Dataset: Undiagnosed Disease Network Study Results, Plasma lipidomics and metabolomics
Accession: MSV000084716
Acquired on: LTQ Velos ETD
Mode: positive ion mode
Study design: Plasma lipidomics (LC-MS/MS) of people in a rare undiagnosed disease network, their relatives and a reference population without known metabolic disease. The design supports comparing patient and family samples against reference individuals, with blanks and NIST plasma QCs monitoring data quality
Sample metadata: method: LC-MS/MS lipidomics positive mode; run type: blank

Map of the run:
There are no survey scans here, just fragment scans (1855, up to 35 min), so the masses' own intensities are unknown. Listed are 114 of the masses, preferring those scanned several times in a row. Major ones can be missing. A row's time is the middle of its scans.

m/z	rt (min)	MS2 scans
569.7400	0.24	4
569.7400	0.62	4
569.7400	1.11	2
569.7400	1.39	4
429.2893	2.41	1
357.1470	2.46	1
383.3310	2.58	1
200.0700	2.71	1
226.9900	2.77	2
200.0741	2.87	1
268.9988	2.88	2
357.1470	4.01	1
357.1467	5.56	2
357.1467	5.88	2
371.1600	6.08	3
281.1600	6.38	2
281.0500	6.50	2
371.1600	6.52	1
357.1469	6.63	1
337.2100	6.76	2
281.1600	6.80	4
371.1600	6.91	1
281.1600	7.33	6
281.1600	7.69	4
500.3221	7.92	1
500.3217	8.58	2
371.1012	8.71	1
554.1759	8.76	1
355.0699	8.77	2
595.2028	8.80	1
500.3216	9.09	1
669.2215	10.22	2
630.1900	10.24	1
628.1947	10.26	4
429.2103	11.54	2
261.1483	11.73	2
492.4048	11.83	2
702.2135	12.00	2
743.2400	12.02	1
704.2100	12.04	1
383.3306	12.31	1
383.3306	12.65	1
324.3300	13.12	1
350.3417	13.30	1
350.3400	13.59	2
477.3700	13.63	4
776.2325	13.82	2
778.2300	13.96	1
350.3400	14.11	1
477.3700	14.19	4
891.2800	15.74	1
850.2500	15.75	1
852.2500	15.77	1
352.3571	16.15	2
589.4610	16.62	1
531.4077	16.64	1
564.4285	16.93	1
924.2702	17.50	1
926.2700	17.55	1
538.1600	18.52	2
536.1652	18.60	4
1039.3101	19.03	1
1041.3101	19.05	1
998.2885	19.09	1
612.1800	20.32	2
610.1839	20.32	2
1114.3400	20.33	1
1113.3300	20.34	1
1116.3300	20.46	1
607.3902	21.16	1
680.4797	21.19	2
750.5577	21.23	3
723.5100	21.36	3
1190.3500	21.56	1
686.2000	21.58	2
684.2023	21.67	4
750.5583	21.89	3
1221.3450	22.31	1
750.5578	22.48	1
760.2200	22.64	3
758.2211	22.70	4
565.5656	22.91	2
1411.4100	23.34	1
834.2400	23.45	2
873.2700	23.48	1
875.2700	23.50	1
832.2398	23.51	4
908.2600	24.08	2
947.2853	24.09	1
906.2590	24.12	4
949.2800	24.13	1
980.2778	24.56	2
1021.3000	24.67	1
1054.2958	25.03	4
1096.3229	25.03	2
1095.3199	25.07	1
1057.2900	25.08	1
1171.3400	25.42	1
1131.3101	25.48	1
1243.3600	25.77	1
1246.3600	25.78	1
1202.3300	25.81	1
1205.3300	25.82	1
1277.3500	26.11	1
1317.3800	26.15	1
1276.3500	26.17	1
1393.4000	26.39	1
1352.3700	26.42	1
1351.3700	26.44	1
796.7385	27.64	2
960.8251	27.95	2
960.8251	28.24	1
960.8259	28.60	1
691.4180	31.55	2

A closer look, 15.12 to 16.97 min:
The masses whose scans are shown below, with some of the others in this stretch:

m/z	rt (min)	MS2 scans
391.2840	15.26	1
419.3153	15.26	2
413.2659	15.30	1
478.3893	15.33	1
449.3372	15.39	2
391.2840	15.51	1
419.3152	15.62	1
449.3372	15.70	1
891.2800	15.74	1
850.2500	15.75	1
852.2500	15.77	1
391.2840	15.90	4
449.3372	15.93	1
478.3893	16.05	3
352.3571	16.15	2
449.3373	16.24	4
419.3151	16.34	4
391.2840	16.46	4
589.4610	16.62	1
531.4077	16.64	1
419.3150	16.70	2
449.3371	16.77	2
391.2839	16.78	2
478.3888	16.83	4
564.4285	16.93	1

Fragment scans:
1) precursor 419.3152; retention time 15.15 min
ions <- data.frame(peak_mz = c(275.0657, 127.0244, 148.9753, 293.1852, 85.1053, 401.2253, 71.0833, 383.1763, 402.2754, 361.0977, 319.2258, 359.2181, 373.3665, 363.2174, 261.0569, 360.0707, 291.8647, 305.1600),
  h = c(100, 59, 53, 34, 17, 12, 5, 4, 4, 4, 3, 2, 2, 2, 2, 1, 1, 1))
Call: Best ion formula, uncertain: C26H43O4+. This scan alone may not settle the call. Some main peaks are unassigned, so the spectrum may be mixed.

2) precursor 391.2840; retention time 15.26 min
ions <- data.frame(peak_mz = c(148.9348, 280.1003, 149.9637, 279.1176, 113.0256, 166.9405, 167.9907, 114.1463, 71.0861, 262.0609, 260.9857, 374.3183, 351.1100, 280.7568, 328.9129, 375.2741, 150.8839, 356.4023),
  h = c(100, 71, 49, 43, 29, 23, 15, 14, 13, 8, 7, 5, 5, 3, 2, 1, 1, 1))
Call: Best ion formula, uncertain: C24H39O4+. This scan alone may not settle the call. Some main peaks are unassigned, so the spectrum may be mixed.

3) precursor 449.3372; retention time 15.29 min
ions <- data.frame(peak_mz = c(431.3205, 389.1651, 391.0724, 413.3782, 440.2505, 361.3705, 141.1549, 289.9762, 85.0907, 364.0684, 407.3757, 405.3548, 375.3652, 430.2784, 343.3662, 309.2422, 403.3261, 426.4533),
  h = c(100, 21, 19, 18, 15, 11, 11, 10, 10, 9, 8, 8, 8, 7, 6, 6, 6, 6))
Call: Best ion formula, uncertain: C26H45N2O4+.

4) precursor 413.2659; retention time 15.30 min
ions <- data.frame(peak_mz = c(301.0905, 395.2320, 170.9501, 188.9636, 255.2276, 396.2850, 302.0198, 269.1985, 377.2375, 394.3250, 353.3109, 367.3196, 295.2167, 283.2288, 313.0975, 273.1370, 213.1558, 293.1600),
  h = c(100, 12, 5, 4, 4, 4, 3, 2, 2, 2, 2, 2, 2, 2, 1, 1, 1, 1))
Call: Best ion formula, uncertain: C24H38NaO4+. This ion alone may not settle the call. Some main peaks are unassigned, so the spectrum may be mixed.

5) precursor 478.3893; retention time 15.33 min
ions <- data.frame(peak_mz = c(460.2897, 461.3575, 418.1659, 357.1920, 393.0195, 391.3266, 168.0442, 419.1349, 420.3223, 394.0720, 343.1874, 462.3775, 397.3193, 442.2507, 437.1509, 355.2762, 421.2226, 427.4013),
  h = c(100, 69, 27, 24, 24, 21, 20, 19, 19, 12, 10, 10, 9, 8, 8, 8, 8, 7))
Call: Best ion formula, uncertain: C29H52NO4+. Some main peaks are unassigned, so the spectrum may be mixed.

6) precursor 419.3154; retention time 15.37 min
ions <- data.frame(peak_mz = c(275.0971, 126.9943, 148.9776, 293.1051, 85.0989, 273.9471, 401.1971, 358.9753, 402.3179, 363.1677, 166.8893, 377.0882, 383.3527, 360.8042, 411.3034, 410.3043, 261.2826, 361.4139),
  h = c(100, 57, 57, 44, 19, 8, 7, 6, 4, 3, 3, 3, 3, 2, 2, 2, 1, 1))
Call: Best ion formula, uncertain: C26H43O4+. This scan alone may not settle the call. Some main peaks are unassigned, so the spectrum may be mixed.

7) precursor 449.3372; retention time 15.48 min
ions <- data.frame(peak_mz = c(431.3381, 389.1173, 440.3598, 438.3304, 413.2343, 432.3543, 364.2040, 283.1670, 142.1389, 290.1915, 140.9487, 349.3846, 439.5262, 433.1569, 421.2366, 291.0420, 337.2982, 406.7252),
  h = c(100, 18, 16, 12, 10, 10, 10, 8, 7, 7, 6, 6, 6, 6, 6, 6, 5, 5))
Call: Best ion formula, uncertain: C26H45N2O4+. This scan alone may not settle the call. Some main peaks are unassigned, so the spectrum may be mixed.

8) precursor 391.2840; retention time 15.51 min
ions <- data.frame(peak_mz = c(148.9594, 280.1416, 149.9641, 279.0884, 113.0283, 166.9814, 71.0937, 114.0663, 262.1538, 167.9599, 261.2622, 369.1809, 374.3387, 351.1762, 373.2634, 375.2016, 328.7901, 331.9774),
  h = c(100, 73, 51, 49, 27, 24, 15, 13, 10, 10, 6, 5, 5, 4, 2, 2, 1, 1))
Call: Best ion formula, uncertain: C24H39O4+. This scan alone may not settle the call. Some main peaks are unassigned, so the spectrum may be mixed.

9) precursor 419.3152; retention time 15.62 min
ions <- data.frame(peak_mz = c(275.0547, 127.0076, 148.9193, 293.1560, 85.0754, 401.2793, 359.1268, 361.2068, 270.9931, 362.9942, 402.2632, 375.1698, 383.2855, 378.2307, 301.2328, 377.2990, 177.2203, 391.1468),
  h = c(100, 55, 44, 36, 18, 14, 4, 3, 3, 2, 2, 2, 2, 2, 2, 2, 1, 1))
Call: Best ion formula, uncertain: C26H43O4+. This scan alone may not settle the call. Some main peaks are unassigned, so the spectrum may be mixed.

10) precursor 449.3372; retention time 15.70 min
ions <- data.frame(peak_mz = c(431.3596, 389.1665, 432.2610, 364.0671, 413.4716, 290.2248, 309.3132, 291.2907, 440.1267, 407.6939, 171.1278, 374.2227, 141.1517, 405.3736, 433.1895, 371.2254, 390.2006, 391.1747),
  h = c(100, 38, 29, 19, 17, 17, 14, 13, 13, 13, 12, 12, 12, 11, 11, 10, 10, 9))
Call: Best ion formula, uncertain: C26H45N2O4+. This scan alone may not settle the call. Some main peaks are unassigned, so the spectrum may be mixed.

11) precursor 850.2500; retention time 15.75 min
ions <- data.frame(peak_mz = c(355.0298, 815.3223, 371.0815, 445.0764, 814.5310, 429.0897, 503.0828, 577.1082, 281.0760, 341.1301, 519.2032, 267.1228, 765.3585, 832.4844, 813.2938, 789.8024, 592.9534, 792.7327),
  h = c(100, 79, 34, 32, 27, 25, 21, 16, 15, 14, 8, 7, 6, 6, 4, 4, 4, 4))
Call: Reads as siloxane background ion. This scan alone may not settle the call. Estimated probability 0.93.

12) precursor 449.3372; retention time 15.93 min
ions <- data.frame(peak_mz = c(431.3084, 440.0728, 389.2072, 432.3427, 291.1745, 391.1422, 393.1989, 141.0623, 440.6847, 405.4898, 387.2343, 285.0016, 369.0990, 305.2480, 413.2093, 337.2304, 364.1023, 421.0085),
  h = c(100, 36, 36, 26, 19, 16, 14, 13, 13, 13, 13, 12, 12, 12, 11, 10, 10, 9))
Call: Best ion formula, uncertain: C26H45N2O4+. This scan alone may not settle the call. Some main peaks are unassigned, so the spectrum may be mixed.

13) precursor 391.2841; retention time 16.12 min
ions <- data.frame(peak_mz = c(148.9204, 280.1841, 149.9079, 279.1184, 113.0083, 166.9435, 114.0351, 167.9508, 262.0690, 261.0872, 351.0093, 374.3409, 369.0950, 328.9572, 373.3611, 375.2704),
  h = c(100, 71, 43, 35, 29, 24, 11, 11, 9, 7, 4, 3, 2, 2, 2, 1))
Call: Ion formula C24H39O4+; adduct and structure open. This scan alone may not settle the call. Some main peaks are unassigned, so the spectrum may be mixed.

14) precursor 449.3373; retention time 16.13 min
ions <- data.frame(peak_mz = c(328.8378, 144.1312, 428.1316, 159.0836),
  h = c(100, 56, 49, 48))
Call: Best ion formula, uncertain: C26H45N2O4+. This scan alone may not settle the call.

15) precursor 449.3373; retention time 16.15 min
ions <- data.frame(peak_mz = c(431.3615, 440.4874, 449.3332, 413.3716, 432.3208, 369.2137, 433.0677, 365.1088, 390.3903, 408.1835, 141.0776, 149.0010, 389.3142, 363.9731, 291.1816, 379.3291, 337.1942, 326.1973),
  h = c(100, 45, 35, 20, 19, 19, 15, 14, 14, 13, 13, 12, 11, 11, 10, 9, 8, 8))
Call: Best ion formula, uncertain: C26H45N2O4+. This scan alone may not settle the call. Some main peaks are unassigned, so the spectrum may be mixed.

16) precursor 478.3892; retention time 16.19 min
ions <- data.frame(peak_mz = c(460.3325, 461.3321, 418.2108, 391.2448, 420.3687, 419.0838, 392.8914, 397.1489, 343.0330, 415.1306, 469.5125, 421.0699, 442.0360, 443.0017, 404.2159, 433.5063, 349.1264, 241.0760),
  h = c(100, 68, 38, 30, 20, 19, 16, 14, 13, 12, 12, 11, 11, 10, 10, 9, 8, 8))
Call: Best ion formula, uncertain: C29H52NO4+. Some main peaks are unassigned, so the spectrum may be mixed.

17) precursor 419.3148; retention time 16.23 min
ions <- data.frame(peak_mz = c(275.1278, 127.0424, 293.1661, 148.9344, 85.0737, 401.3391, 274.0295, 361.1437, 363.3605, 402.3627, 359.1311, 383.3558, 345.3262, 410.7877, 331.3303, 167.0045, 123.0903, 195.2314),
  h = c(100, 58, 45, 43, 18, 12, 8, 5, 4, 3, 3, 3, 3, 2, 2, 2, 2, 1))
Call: Ion formula C26H43O4+; adduct and structure open. This scan alone may not settle the call. Some main peaks are unassigned, so the spectrum may be mixed.

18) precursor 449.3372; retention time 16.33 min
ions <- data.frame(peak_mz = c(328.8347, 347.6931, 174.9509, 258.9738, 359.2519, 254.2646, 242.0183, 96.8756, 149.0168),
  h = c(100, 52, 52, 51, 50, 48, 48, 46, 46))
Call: Best ion formula, uncertain: C26H45N2O4+. This scan alone may not settle the call.

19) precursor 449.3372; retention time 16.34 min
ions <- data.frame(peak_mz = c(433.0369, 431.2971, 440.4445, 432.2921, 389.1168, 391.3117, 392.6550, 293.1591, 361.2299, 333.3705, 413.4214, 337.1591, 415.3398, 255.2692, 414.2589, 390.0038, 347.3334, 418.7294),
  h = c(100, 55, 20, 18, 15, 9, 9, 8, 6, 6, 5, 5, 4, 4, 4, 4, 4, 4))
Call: Best ion formula, uncertain: C26H45N2O4+. This scan alone may not settle the call. Some main peaks are unassigned, so the spectrum may be mixed.

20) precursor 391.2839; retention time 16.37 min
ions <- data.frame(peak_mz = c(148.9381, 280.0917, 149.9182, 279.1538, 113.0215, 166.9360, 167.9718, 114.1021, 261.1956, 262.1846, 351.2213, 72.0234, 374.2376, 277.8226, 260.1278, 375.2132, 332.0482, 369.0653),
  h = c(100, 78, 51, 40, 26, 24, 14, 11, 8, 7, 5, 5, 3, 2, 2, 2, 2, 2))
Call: Best ion formula, uncertain: C24H39O4+. This scan alone may not settle the call. Some main peaks are unassigned, so the spectrum may be mixed.

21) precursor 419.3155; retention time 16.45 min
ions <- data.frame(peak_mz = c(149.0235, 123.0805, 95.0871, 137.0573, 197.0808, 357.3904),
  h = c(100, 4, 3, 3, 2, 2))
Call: Tentatively Diisononyl phthalate, CC(C)CCCCCCOC(=O)c1ccccc1C(=O)OCCCCCCC(C)C or a related isomer (C26H42O4, [M+H]+). Estimated probability 0.62. Likely class: Benzene and substituted derivatives.
Fragment ions: 149.0235: C8H5O3+

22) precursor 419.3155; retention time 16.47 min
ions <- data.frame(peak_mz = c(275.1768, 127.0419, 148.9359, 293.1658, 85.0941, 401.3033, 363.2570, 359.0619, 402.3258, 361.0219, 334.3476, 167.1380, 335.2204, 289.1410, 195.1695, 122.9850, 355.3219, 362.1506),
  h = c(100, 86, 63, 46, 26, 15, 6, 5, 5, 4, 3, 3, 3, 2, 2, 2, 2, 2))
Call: Ion formula C26H43O4+; adduct and structure open. This scan alone may not settle the call. Some main peaks are unassigned, so the spectrum may be mixed.

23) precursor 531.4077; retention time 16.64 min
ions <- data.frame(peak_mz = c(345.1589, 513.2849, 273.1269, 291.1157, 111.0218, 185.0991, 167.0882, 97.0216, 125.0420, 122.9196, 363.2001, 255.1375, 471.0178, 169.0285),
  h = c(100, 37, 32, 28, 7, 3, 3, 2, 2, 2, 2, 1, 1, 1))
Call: Best ion formula, uncertain: C30H59O5S+. This scan alone may not settle the call. Some main peaks are unassigned, so the spectrum may be mixed.

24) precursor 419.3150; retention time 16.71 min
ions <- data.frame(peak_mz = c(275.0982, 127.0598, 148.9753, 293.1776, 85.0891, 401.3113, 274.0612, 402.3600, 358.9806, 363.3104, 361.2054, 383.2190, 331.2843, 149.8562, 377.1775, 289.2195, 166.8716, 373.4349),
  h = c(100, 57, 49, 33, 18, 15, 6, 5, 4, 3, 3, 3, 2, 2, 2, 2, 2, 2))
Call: Best ion formula, uncertain: C26H43O4+. This scan alone may not settle the call. Some main peaks are unassigned, so the spectrum may be mixed.

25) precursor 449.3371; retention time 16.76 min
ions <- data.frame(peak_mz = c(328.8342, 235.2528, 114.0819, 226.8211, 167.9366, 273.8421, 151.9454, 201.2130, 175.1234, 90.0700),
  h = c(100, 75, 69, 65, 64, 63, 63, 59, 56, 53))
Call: Best ion formula, uncertain: C26H45N2O4+. This scan alone may not settle the call.

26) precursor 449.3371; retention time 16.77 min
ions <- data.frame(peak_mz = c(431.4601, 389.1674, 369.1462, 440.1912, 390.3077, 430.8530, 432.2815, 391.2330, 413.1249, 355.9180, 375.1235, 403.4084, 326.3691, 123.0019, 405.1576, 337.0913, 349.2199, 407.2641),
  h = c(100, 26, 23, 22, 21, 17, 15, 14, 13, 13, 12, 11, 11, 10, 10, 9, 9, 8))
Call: Best ion formula, uncertain: C26H45N2O4+. This scan alone may not settle the call. Some main peaks are unassigned, so the spectrum may be mixed.

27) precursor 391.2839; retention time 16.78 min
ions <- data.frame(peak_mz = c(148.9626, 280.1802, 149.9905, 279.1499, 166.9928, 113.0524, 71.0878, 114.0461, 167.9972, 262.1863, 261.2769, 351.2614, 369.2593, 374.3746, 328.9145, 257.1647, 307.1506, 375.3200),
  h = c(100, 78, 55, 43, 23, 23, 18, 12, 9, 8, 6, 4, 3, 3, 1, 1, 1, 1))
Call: Best ion formula, uncertain: C24H39O4+. This scan alone may not settle the call. Some main peaks are unassigned, so the spectrum may be mixed.

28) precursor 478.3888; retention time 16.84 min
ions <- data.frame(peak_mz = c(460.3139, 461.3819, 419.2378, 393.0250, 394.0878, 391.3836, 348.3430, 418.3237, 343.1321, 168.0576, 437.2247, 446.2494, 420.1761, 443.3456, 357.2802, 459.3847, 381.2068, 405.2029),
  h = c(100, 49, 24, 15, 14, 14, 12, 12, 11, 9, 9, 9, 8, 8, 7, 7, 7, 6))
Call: Best ion formula, uncertain: C29H52NO4+. Some main peaks are unassigned, so the spectrum may be mixed.

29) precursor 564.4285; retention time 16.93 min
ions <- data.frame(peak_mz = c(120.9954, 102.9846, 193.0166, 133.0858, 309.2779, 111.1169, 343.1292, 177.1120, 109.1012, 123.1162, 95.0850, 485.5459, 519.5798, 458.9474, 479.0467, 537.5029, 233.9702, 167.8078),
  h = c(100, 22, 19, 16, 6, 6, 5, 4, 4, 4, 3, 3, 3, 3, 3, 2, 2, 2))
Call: C30H62NO6S+; most likely C30H58O6S as [M+NH4]+. No structure assigned. Estimated probability 0.80.
Possible structures for C30H58O6S [M+NH4]+ (probability): Propanoic acid, 3,3'-sulfonylbis-, didodecyl ester, CCCCCCCCCCCCOC(=O)CCS(=O)(=O)CCC(=O)OCCCCCCCCCCCC, p=0.46; none of these, p=0.54
Fragment ions: 309.2779: C20H37O2+; 193.0166: C6H9O5S+; 120.9954: C3H5O3S+; 111.1169: C8H15+; 102.9846: C3H3O2S+

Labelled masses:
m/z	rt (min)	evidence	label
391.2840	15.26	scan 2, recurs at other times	tentatively C24H39O4+ (the spectrum may be mixed) (perhaps background, or a peak's tail)
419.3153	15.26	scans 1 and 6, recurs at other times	tentatively C26H43O4+ (the spectrum may be mixed) (perhaps background, or a peak's tail)
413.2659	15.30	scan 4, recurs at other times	tentatively C24H38NaO4+ (the spectrum may be mixed) (perhaps background, or a peak's tail)
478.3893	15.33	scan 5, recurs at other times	tentatively C29H52NO4+ (the spectrum may be mixed) (perhaps background, or a peak's tail)
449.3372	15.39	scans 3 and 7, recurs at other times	tentatively C26H45N2O4+ (perhaps background, or a peak's tail)
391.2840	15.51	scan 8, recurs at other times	tentatively C24H39O4+ (the spectrum may be mixed) (perhaps background, or a peak's tail)
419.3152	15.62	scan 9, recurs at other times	tentatively C26H43O4+ (the spectrum may be mixed) (perhaps background, or a peak's tail)
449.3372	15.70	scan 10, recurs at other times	tentatively C26H45N2O4+ (the spectrum may be mixed) (perhaps background, or a peak's tail)
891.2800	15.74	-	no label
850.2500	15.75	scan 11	probably a siloxane background ion
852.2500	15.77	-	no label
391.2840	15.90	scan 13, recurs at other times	probably C24H39O4+ (the spectrum may be mixed) (perhaps background, or a peak's tail)
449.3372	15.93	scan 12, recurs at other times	tentatively C26H45N2O4+ (the spectrum may be mixed) (perhaps background, or a peak's tail)
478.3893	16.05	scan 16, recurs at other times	tentatively C29H52NO4+ (the spectrum may be mixed) (perhaps background, or a peak's tail)
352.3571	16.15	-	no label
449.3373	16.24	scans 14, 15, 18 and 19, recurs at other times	tentatively C26H45N2O4+ (perhaps background, or a peak's tail)
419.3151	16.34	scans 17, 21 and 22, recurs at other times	tentatively Diisononyl phthalate or an isomer, C26H42O4 [M+H]+, usually a lab contaminant (perhaps background, or a peak's tail)
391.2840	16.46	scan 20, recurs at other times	tentatively C24H39O4+ (the spectrum may be mixed) (perhaps background, or a peak's tail)
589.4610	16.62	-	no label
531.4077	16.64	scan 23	tentatively C30H59O5S+ (the spectrum may be mixed)
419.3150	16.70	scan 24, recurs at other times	tentatively C26H43O4+ (the spectrum may be mixed) (perhaps background, or a peak's tail)
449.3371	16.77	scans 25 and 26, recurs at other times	tentatively C26H45N2O4+ (perhaps background, or a peak's tail)
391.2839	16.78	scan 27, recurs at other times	tentatively C24H39O4+ (the spectrum may be mixed) (perhaps background, or a peak's tail)
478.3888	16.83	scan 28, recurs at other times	tentatively C29H52NO4+ (the spectrum may be mixed) (perhaps background, or a peak's tail)
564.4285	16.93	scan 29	probably C30H58O6S [M+NH4]+